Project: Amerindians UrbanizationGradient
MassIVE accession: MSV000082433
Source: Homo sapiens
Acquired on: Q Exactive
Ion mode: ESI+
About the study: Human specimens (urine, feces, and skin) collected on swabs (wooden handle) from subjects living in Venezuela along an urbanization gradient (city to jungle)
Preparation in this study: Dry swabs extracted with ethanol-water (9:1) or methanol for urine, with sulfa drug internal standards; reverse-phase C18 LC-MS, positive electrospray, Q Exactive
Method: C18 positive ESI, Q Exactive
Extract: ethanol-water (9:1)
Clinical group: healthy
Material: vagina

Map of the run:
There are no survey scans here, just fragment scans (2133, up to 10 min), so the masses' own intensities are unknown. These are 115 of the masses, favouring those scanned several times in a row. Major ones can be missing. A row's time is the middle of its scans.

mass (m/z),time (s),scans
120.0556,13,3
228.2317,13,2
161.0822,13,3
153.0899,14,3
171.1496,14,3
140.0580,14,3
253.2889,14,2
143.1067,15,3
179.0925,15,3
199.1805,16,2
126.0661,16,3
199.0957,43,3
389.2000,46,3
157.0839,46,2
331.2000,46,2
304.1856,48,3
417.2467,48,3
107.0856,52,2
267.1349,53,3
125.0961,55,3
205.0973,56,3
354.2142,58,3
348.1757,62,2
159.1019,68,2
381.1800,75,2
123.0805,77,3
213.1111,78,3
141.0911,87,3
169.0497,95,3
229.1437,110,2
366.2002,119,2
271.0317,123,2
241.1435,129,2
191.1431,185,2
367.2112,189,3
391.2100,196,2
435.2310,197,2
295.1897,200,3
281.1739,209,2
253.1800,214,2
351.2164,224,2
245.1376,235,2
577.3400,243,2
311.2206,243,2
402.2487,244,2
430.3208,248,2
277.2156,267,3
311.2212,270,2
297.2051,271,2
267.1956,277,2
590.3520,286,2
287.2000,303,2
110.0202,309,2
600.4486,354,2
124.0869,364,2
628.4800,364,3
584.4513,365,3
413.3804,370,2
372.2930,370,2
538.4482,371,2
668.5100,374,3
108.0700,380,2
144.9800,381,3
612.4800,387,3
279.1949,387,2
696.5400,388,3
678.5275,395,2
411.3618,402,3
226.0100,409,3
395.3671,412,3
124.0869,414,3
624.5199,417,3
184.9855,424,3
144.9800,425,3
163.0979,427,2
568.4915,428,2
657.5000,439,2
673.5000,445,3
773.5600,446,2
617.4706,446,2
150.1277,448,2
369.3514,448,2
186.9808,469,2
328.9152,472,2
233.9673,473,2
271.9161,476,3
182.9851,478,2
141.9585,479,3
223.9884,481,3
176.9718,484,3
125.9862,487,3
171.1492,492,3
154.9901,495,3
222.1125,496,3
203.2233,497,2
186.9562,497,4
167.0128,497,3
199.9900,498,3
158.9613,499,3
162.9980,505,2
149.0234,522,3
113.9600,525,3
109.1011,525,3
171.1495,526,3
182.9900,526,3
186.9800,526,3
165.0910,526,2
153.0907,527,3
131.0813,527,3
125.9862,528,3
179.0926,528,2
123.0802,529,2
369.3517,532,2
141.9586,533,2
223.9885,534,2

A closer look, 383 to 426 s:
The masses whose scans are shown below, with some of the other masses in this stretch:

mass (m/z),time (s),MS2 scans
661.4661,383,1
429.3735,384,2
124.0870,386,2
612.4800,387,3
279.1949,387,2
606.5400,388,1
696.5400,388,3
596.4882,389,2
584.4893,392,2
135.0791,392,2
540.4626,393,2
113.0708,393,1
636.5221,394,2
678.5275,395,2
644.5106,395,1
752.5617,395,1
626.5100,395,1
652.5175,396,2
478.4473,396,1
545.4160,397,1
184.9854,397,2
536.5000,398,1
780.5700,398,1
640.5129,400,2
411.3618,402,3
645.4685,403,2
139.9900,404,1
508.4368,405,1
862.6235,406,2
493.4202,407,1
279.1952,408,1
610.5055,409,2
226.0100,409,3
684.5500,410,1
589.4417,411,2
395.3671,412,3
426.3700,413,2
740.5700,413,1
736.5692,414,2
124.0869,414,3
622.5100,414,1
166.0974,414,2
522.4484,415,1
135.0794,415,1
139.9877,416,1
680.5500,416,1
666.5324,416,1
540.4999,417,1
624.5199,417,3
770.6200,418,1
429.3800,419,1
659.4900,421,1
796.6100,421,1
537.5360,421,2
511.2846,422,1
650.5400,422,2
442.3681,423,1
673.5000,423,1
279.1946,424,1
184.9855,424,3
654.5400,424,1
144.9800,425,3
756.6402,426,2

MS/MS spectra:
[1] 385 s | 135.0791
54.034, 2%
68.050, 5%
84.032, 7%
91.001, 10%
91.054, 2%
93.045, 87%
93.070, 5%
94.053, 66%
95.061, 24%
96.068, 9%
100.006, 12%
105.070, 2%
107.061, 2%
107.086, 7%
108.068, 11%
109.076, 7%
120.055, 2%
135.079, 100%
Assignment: Neutral losses: HCN to 108.068. Fragments with one fitting formula: 107.086 C8H11+, 95.061 C5H7N2+, 93.070 C7H9+, 93.045 C5H5N2+, 68.050 C4H6N+.

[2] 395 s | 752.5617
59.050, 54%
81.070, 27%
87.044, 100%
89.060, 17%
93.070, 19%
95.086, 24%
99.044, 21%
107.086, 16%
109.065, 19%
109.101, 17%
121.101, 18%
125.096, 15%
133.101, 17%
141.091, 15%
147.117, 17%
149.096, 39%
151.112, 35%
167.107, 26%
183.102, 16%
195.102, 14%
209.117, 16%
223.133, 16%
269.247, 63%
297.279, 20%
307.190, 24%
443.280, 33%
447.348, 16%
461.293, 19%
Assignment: Ion formula probably C43H79NO7P+. A better scan would help confirm this. (p = 0.78).
Peak assignments: 447.348 = C28H47O4+ | 443.280 = C23H42NO5P+• | 307.190 = C18H27O4+ | 297.279 = C19H37O2+ | 269.247 = C17H33O2+ | 223.133 = C13H19O3+ | 209.117 = C12H17O3+ | 195.102 = C11H15O3+ | 183.102 = C10H15O3+ | 167.107 = C10H15O2+ | 151.112 = C10H15O+ | 149.096 = C10H13O+ | 147.117 = C11H15+ | 141.091 = C8H13O2+ | 109.101 = C8H13+ | 109.065 = C7H9O+ | 107.086 = C8H11+ | 99.044 = C5H7O2+ | 95.086 = C7H11+ | 93.070 = C7H9+ | 87.044 = C4H7O2+ | 81.070 = C6H9+ | 59.050 = C3H7O+

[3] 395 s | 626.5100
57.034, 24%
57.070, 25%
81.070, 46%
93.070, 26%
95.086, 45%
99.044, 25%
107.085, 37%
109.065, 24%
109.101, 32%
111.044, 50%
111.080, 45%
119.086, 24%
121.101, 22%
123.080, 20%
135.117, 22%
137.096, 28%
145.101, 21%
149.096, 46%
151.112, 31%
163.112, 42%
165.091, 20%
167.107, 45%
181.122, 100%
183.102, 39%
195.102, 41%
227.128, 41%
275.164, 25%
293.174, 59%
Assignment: Composition C38H69NNaO4+; not identified further. Another ion of the same compound would help confirm this. (p = 0.90).
Peak assignments: 293.174 = C17H25O4+ | 227.128 = C12H19O4+ | 195.102 = C11H15O3+ | 183.102 = C10H15O3+ | 181.122 = C11H17O2+ | 167.107 = C10H15O2+ | 165.091 = C10H13O2+ | 163.112 = C11H15O+ | 151.112 = C10H15O+ | 149.096 = C10H13O+ | 145.101 = C11H13+ | 137.096 = C9H13O+ | 135.117 = C10H15+ | 119.086 = C9H11+ | 111.080 = C7H11O+ | 111.044 = C6H7O2+ | 109.101 = C8H13+ | 109.065 = C7H9O+ | 107.085 = C8H11+ | 99.044 = C5H7O2+ | 95.086 = C7H11+ | 93.070 = C7H9+ | 81.070 = C6H9+ | 57.070 = C4H9+ | 57.034 = C3H5O+

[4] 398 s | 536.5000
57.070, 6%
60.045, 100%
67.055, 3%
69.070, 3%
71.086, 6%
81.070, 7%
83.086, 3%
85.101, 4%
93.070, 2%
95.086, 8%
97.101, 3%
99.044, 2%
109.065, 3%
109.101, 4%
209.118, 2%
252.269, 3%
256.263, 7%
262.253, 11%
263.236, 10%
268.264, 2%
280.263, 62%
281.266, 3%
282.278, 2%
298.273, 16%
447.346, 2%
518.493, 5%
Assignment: Composition C34H66NO3+; not identified further. (p = 1.00).
Peak assignments: 518.493 = C34H64NO2+ loss of H2O | 298.273 = C18H36NO2+ | 280.263 = C18H34NO+ | 263.236 = C18H31O+ | 262.253 = C18H32N+ | 256.263 = C16H34NO+ | 109.101 = C8H13+ | 95.086 = C7H11+ | 81.070 = C6H9+ | 71.086 = C5H11+ | 60.045 = C2H6NO+ | 57.070 = C4H9+

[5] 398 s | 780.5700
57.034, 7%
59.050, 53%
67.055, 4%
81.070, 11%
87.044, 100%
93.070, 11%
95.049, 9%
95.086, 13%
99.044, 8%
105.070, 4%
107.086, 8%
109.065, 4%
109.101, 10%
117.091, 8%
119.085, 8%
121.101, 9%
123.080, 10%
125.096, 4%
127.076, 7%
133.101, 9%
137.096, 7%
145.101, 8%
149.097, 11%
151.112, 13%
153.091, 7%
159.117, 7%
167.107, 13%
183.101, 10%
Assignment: Fragments with one fitting formula: 159.117 C12H15+, 151.112 C10H15O+, 149.097 C10H13O+, 145.101 C11H13+, 137.096 C9H13O+, 119.085 C9H11+, 117.091 C6H13O2+, 109.101 C8H13+, 107.086 C8H11+, 95.086 C7H11+, 93.070 C7H9+, 87.044 C4H7O2+, 81.070 C6H9+, 59.050 C3H7O+, 57.034 C3H5O+.

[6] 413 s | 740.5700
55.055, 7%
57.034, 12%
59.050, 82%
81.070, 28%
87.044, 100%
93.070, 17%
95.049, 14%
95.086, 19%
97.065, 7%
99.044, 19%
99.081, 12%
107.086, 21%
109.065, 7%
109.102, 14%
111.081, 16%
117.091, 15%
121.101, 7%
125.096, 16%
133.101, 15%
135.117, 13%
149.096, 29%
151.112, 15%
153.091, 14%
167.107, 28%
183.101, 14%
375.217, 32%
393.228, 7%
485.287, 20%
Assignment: Fragments with one fitting formula: 151.112 C10H15O+, 135.117 C10H15+, 117.091 C6H13O2+, 109.102 C8H13+, 107.086 C8H11+, 95.086 C7H11+, 93.070 C7H9+, 87.044 C4H7O2+, 81.070 C6H9+, 59.050 C3H7O+, 57.034 C3H5O+, 55.055 C4H7+. Tentative formulas, best first: C42H78NO9+, score 0.36.

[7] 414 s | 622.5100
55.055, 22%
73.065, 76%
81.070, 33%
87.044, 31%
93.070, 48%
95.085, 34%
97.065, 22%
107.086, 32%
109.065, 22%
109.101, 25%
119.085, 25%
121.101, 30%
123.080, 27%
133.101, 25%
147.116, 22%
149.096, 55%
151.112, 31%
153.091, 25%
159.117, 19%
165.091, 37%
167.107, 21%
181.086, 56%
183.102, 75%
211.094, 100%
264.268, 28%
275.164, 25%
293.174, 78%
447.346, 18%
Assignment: Fragments with one fitting formula: 159.117 C12H15+, 151.112 C10H15O+, 149.096 C10H13O+, 147.116 C11H15+, 119.085 C9H11+, 109.101 C8H13+, 109.065 C7H9O+, 107.086 C8H11+, 95.085 C7H11+, 93.070 C7H9+, 87.044 C4H7O2+, 81.070 C6H9+, 73.065 C4H9O+, 55.055 C4H7+.

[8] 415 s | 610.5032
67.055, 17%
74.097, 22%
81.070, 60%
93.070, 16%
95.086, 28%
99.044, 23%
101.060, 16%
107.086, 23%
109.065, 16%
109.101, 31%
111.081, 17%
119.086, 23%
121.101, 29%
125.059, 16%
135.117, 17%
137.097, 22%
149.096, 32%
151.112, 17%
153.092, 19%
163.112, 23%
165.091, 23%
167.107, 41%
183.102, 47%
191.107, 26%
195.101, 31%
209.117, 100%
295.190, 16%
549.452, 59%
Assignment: Tentative formulas, best first: C36H68NO6+, score 0.83. Assuming C36H68NO6+: assigned ions: 549.452 C34H61O5+, 295.190 C17H27O4+, 209.117 C12H17O3+, 195.101 C11H15O3+, 191.107 C12H15O2+, 183.102 C10H15O3+, 167.107 C10H15O2+, 165.091 C10H13O2+, 163.112 C11H15O+, 153.092 C9H13O2+, 151.112 C10H15O+, 149.096 C10H13O+, 137.097 C9H13O+, 135.117 C10H15+, 125.059 C7H9O2+, 119.086 C9H11+, 111.081 C7H11O+, 109.101 C8H13+, 109.065 C7H9O+, 107.086 C8H11+, 101.060 C5H9O2+, 99.044 C5H7O2+, 95.086 C7H11+, 93.070 C7H9+, 81.070 C6H9+, 67.055 C5H7+.

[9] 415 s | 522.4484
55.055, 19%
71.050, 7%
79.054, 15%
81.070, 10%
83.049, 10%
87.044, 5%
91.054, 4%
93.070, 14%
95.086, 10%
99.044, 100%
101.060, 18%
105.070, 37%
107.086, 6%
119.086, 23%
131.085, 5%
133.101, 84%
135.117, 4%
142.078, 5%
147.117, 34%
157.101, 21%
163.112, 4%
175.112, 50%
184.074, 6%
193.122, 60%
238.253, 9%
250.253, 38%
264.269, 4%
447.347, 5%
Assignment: Fragments with one fitting formula: 157.101 C12H13+, 147.117 C11H15+, 131.085 C10H11+, 119.086 C9H11+, 107.086 C8H11+, 105.070 C8H9+, 95.086 C7H11+, 93.070 C7H9+, 87.044 C4H7O2+, 83.049 C5H7O+, 81.070 C6H9+, 79.054 C6H7+, 71.050 C4H7O+, 55.055 C4H7+.

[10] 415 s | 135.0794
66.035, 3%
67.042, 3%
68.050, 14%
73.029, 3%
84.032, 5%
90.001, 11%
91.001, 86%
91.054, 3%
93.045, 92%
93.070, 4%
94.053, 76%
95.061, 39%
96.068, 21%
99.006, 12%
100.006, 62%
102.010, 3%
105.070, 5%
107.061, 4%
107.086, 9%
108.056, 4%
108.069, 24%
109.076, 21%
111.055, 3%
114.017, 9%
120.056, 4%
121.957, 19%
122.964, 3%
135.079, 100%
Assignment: Neutral losses: HCN to 108.069. Fragments with one fitting formula: 107.086 C8H11+, 105.070 C8H9+, 95.061 C5H7N2+, 93.045 C5H5N2+, 68.050 C4H6N+.

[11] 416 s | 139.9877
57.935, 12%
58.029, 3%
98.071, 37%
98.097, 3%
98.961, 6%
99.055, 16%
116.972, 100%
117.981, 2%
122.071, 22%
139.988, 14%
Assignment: Likely inorganic or metal-containing ion. A better scan would help confirm this. (p = 0.78)

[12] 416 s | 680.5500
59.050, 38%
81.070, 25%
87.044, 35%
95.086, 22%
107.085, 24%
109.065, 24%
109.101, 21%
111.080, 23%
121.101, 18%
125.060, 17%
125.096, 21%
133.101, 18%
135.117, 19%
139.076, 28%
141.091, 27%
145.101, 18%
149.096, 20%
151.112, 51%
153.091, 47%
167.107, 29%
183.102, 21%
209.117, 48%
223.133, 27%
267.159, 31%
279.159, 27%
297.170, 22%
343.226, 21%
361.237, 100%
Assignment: Fragments with one fitting formula: 145.101 C11H13+, 135.117 C10H15+, 109.101 C8H13+, 107.085 C8H11+, 95.086 C7H11+, 87.044 C4H7O2+, 81.070 C6H9+, 59.050 C3H7O+. Tentative formulas, best first: C37H78NO7S+, score 0.08.

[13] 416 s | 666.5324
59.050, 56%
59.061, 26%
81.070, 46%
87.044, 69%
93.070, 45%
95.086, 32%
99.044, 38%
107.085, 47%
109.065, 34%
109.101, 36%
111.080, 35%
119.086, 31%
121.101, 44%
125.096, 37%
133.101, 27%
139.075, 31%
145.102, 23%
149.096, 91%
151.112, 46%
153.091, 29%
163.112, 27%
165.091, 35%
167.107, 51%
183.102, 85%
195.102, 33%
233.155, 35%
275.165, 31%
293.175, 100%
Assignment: C39H72NO7+; most likely C39H68O7 as [M+NH4]+. No structure assigned. A better scan would help confirm this. (p = 0.76).
Peak assignments: 293.175 = C17H25O4+ | 275.165 = C17H23O3+ | 233.155 = C15H21O2+ | 195.102 = C11H15O3+ | 183.102 = C10H15O3+ | 167.107 = C10H15O2+ | 165.091 = C10H13O2+ | 163.112 = C11H15O+ | 153.091 = C9H13O2+ | 151.112 = C10H15O+ | 149.096 = C10H13O+ | 145.102 = C11H13+ | 139.075 = C8H11O2+ | 119.086 = C9H11+ | 111.080 = C7H11O+ | 109.101 = C8H13+ | 109.065 = C7H9O+ | 107.085 = C8H11+ | 99.044 = C5H7O2+ | 95.086 = C7H11+ | 93.070 = C7H9+ | 87.044 = C4H7O2+ | 81.070 = C6H9+ | 59.050 = C3H7O+
Possible structures for C39H68O7 [M+NH4]+ (probability): Uvaricin, CCCCCCCCCCC(OC(C)=O)C1CCC(C2CCC(C(O)CCCCCCCCCCCCC3=CC(C)OC3=O)O2)O1, p=0.21 | CCCCCCCCCCCCC=CCCC(O)C1CCC(C2CCC(CCCCCCC(O)CC3=CC(C)OC3=O)O2)OCO1, p=0.04 | something else, p=0.75

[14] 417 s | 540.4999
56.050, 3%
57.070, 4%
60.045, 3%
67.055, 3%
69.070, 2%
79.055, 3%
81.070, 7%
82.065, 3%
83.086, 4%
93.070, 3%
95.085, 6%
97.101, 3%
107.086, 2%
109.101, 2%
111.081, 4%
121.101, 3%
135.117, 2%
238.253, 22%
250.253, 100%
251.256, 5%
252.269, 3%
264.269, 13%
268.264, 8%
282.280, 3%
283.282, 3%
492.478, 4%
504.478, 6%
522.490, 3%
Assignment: Composition C33H66NO4+; not identified further. (p = 1.00).
Peak assignments: 504.478 = C33H62NO2+ loss of 2 H2O | 268.264 = C17H34NO+ | 264.269 = C18H34N+ | 250.253 = C17H32N+ | 238.253 = C16H32N+ | 95.085 = C7H11+ | 81.070 = C6H9+

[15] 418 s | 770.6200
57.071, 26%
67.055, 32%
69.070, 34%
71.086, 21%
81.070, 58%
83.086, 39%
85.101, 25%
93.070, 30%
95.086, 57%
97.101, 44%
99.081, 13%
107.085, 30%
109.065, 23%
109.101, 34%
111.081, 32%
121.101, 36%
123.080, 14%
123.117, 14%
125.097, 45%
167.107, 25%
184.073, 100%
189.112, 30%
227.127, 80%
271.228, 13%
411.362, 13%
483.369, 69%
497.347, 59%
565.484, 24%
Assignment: Fragments with one fitting formula: 123.117 C9H15+, 111.081 C7H11O+, 109.101 C8H13+, 107.085 C8H11+, 97.101 C7H13+, 95.086 C7H11+, 93.070 C7H9+, 85.101 C6H13+, 83.086 C6H11+, 81.070 C6H9+, 71.086 C5H11+, 69.070 C5H9+, 67.055 C5H7+, 57.071 C4H9+.

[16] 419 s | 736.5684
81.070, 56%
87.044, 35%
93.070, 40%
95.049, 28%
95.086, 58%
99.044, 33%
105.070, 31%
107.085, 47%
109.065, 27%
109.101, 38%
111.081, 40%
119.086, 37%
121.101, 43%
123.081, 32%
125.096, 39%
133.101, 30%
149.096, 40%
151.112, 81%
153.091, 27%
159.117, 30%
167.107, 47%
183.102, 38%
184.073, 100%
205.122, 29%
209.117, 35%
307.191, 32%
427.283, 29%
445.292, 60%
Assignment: Fragments with one fitting formula: 159.117 C12H15+, 151.112 C10H15O+, 119.086 C9H11+, 109.101 C8H13+, 107.085 C8H11+, 105.070 C8H9+, 95.086 C7H11+, 93.070 C7H9+, 87.044 C4H7O2+, 81.070 C6H9+. Tentative formulas, best first: C41H79NNaO8+, score 0.11.

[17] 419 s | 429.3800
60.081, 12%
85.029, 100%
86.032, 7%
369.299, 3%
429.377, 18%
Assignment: Fragments with one fitting formula: 85.029 C4H5O2+, 60.081 C3H10N+. Possible markers: 85.029 (the acylcarnitine marker). Tentative formulas, best first: C23H49N4O3+, score 0.09.

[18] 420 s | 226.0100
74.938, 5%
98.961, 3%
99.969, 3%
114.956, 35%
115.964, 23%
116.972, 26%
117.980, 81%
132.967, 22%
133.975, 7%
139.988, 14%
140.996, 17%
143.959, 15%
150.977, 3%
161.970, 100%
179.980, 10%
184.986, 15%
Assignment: Likely inorganic or metal-containing ion. (p = 0.80)

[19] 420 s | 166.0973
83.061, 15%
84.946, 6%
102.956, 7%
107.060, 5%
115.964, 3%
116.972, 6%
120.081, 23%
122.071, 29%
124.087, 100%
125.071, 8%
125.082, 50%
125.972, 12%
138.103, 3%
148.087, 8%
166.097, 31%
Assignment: C8H12N3O+; most likely C8H11N3O as [M+H]+. No structure assigned. (p = 0.86).
Peak assignments: 166.097 = C8H12N3O+ (precursor) | 148.087 = C8H10N3+ loss of H2O | 125.071 = C6H9N2O+ loss of C2H3N | 124.087 = C6H10N3+ loss of C2H2O | 122.071 = C6H8N3+ loss of C2H4O | 107.060 = C6H7N2+ loss of C2H5NO | 83.061 = C4H7N2+ loss of C4H5NO
Possible structures for C8H11N3O [M+H]+ (probability): N-(2,5-dimethylpyrimidin-4-yl)acetamide, CC(=O)Nc1nc(C)ncc1C (in silico), p=0.09 | CC(=O)Nc1cnc(C)nc1C (in silico), p=0.04 | CC(=O)Nc1nc(C)cnc1C (in silico), p=0.04 | something else, p=0.83

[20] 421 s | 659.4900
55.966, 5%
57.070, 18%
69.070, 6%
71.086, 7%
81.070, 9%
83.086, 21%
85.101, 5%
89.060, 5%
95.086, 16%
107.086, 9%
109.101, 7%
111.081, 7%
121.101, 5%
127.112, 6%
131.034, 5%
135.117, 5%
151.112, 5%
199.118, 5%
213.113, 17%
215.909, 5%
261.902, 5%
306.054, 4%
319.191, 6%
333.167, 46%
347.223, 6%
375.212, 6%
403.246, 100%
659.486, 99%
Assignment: Fragments with one fitting formula: 151.112 C10H15O+, 109.101 C8H13+, 107.086 C8H11+, 95.086 C7H11+, 89.060 C4H9O2+, 83.086 C6H11+, 81.070 C6H9+, 71.086 C5H11+, 69.070 C5H9+, 57.070 C4H9+.

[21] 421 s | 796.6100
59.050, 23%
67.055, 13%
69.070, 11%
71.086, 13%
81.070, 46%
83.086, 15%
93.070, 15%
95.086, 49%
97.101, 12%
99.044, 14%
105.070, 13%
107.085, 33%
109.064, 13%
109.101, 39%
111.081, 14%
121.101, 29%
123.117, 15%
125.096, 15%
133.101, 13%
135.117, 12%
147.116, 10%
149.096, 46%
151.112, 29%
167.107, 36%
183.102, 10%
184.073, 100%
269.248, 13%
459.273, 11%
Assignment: Fragments with one fitting formula: 151.112 C10H15O+, 147.116 C11H15+, 135.117 C10H15+, 123.117 C9H15+, 109.101 C8H13+, 107.085 C8H11+, 105.070 C8H9+, 97.101 C7H13+, 95.086 C7H11+, 93.070 C7H9+, 83.086 C6H11+, 81.070 C6H9+, 71.086 C5H11+, 69.070 C5H9+, 67.055 C5H7+, 59.050 C3H7O+.

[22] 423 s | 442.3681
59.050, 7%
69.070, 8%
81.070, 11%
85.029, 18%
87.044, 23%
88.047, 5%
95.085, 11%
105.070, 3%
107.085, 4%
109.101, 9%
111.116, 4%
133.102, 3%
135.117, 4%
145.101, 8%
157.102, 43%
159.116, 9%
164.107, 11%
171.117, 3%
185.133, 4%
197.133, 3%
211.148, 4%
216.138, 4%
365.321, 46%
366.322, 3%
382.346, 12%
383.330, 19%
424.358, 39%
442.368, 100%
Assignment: Composition C29H48NO2+; not identified further. (p = 0.92).
Peak assignments: 442.368 = C29H48NO2+ (precursor) | 424.358 = C29H46NO+ loss of H2O | 383.330 = C27H43O+ loss of C2H5NO | 382.346 = C27H44N+ loss of C2H4O2 | 365.321 = C27H41+ loss of C2H7NO2 | 216.138 = C14H18NO+ | 211.148 = C16H19+ | 197.133 = C15H17+ | 185.133 = C14H17+ | 171.117 = C13H15+ | 164.107 = C10H14NO+ | 159.116 = C12H15+ | 157.102 = C12H13+ | 145.101 = C11H13+ | 135.117 = C10H15+ | 111.116 = C8H15+ | 109.101 = C8H13+ | 107.085 = C8H11+ | 105.070 = C8H9+ | 95.085 = C7H11+ | 87.044 = C4H7O2+ | 85.029 = C4H5O2+ | 81.070 = C6H9+ | 69.070 = C5H9+ | 59.050 = C3H7O+

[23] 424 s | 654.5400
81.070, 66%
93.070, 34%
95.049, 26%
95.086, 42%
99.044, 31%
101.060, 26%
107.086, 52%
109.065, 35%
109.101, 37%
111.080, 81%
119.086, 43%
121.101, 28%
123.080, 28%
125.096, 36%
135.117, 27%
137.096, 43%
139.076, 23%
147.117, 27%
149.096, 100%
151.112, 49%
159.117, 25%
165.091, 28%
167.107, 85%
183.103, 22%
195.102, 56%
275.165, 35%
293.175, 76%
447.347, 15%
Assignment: Ion formula probably C37H72N3O6+. Another ion of the same compound would help confirm this. (p = 0.77).
Peak assignments: 293.175 = C17H25O4+ | 275.165 = C17H23O3+ | 195.102 = C11H15O3+ | 183.103 = C10H15O3+ | 167.107 = C10H15O2+ | 165.091 = C10H13O2+ | 159.117 = C12H15+ | 151.112 = C10H15O+ | 149.096 = C10H13O+ | 147.117 = C11H15+ | 139.076 = C8H11O2+ | 137.096 = C9H13O+ | 135.117 = C10H15+ | 119.086 = C9H11+ | 111.080 = C7H11O+ | 109.101 = C8H13+ | 109.065 = C7H9O+ | 107.086 = C8H11+ | 101.060 = C5H9O2+ | 99.044 = C5H7O2+ | 95.086 = C7H11+ | 95.049 = C6H7O+ | 93.070 = C7H9+ | 81.070 = C6H9+

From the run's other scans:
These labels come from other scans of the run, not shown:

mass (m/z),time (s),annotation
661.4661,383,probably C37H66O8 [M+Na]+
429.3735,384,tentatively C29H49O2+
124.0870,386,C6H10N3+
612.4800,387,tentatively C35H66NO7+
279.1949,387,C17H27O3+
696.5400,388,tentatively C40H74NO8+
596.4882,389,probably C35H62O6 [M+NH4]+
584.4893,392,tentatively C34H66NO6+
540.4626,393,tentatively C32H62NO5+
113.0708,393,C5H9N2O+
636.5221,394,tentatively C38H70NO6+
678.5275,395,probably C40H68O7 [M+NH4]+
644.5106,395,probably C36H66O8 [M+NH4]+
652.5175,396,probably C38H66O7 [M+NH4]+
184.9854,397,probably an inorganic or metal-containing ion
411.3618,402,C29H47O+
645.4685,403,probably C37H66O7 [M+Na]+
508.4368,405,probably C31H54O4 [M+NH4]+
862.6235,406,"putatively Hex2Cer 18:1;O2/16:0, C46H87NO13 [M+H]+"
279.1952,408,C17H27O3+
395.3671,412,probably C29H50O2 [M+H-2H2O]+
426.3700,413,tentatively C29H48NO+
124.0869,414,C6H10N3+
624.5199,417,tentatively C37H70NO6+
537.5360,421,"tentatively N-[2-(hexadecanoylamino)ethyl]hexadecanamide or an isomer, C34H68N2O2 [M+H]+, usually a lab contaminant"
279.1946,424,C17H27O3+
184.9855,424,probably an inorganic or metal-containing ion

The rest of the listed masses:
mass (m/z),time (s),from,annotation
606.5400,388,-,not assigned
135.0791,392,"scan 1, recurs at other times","not assigned (perhaps background, or a peak's tail)"
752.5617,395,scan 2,tentatively C43H79NO7P+
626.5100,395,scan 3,probably C38H69NNaO4+
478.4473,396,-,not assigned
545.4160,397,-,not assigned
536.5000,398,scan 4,C34H66NO3+
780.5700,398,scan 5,not assigned
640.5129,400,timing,probably [M+NH4]+ of the molecule that gives 645.4685 (C37H66O7)
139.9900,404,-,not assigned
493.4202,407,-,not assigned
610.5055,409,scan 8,not assigned
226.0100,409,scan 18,probably an inorganic or metal-containing ion
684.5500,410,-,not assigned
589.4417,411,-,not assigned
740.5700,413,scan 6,not assigned
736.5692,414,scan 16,not assigned
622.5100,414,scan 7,not assigned
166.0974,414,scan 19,probably C8H11N3O [M+H]+
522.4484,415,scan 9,not assigned
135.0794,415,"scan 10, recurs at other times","not assigned (perhaps background, or a peak's tail)"
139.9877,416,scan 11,probably an inorganic or metal-containing ion
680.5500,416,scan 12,not assigned
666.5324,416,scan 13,probably C39H68O7 [M+NH4]+
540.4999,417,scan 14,C33H66NO4+
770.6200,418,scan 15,not assigned
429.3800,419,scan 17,not assigned
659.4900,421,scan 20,not assigned
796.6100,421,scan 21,not assigned
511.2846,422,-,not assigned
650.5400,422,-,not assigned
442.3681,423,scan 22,C29H48NO2+
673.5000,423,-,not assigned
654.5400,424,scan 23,tentatively C37H72N3O6+
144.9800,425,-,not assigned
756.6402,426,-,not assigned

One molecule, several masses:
- At 403 s, 2 masses probably come from one molecule, C37H66O7: 645.4685 [M+Na]+ and 640.5129 [M+NH4]+.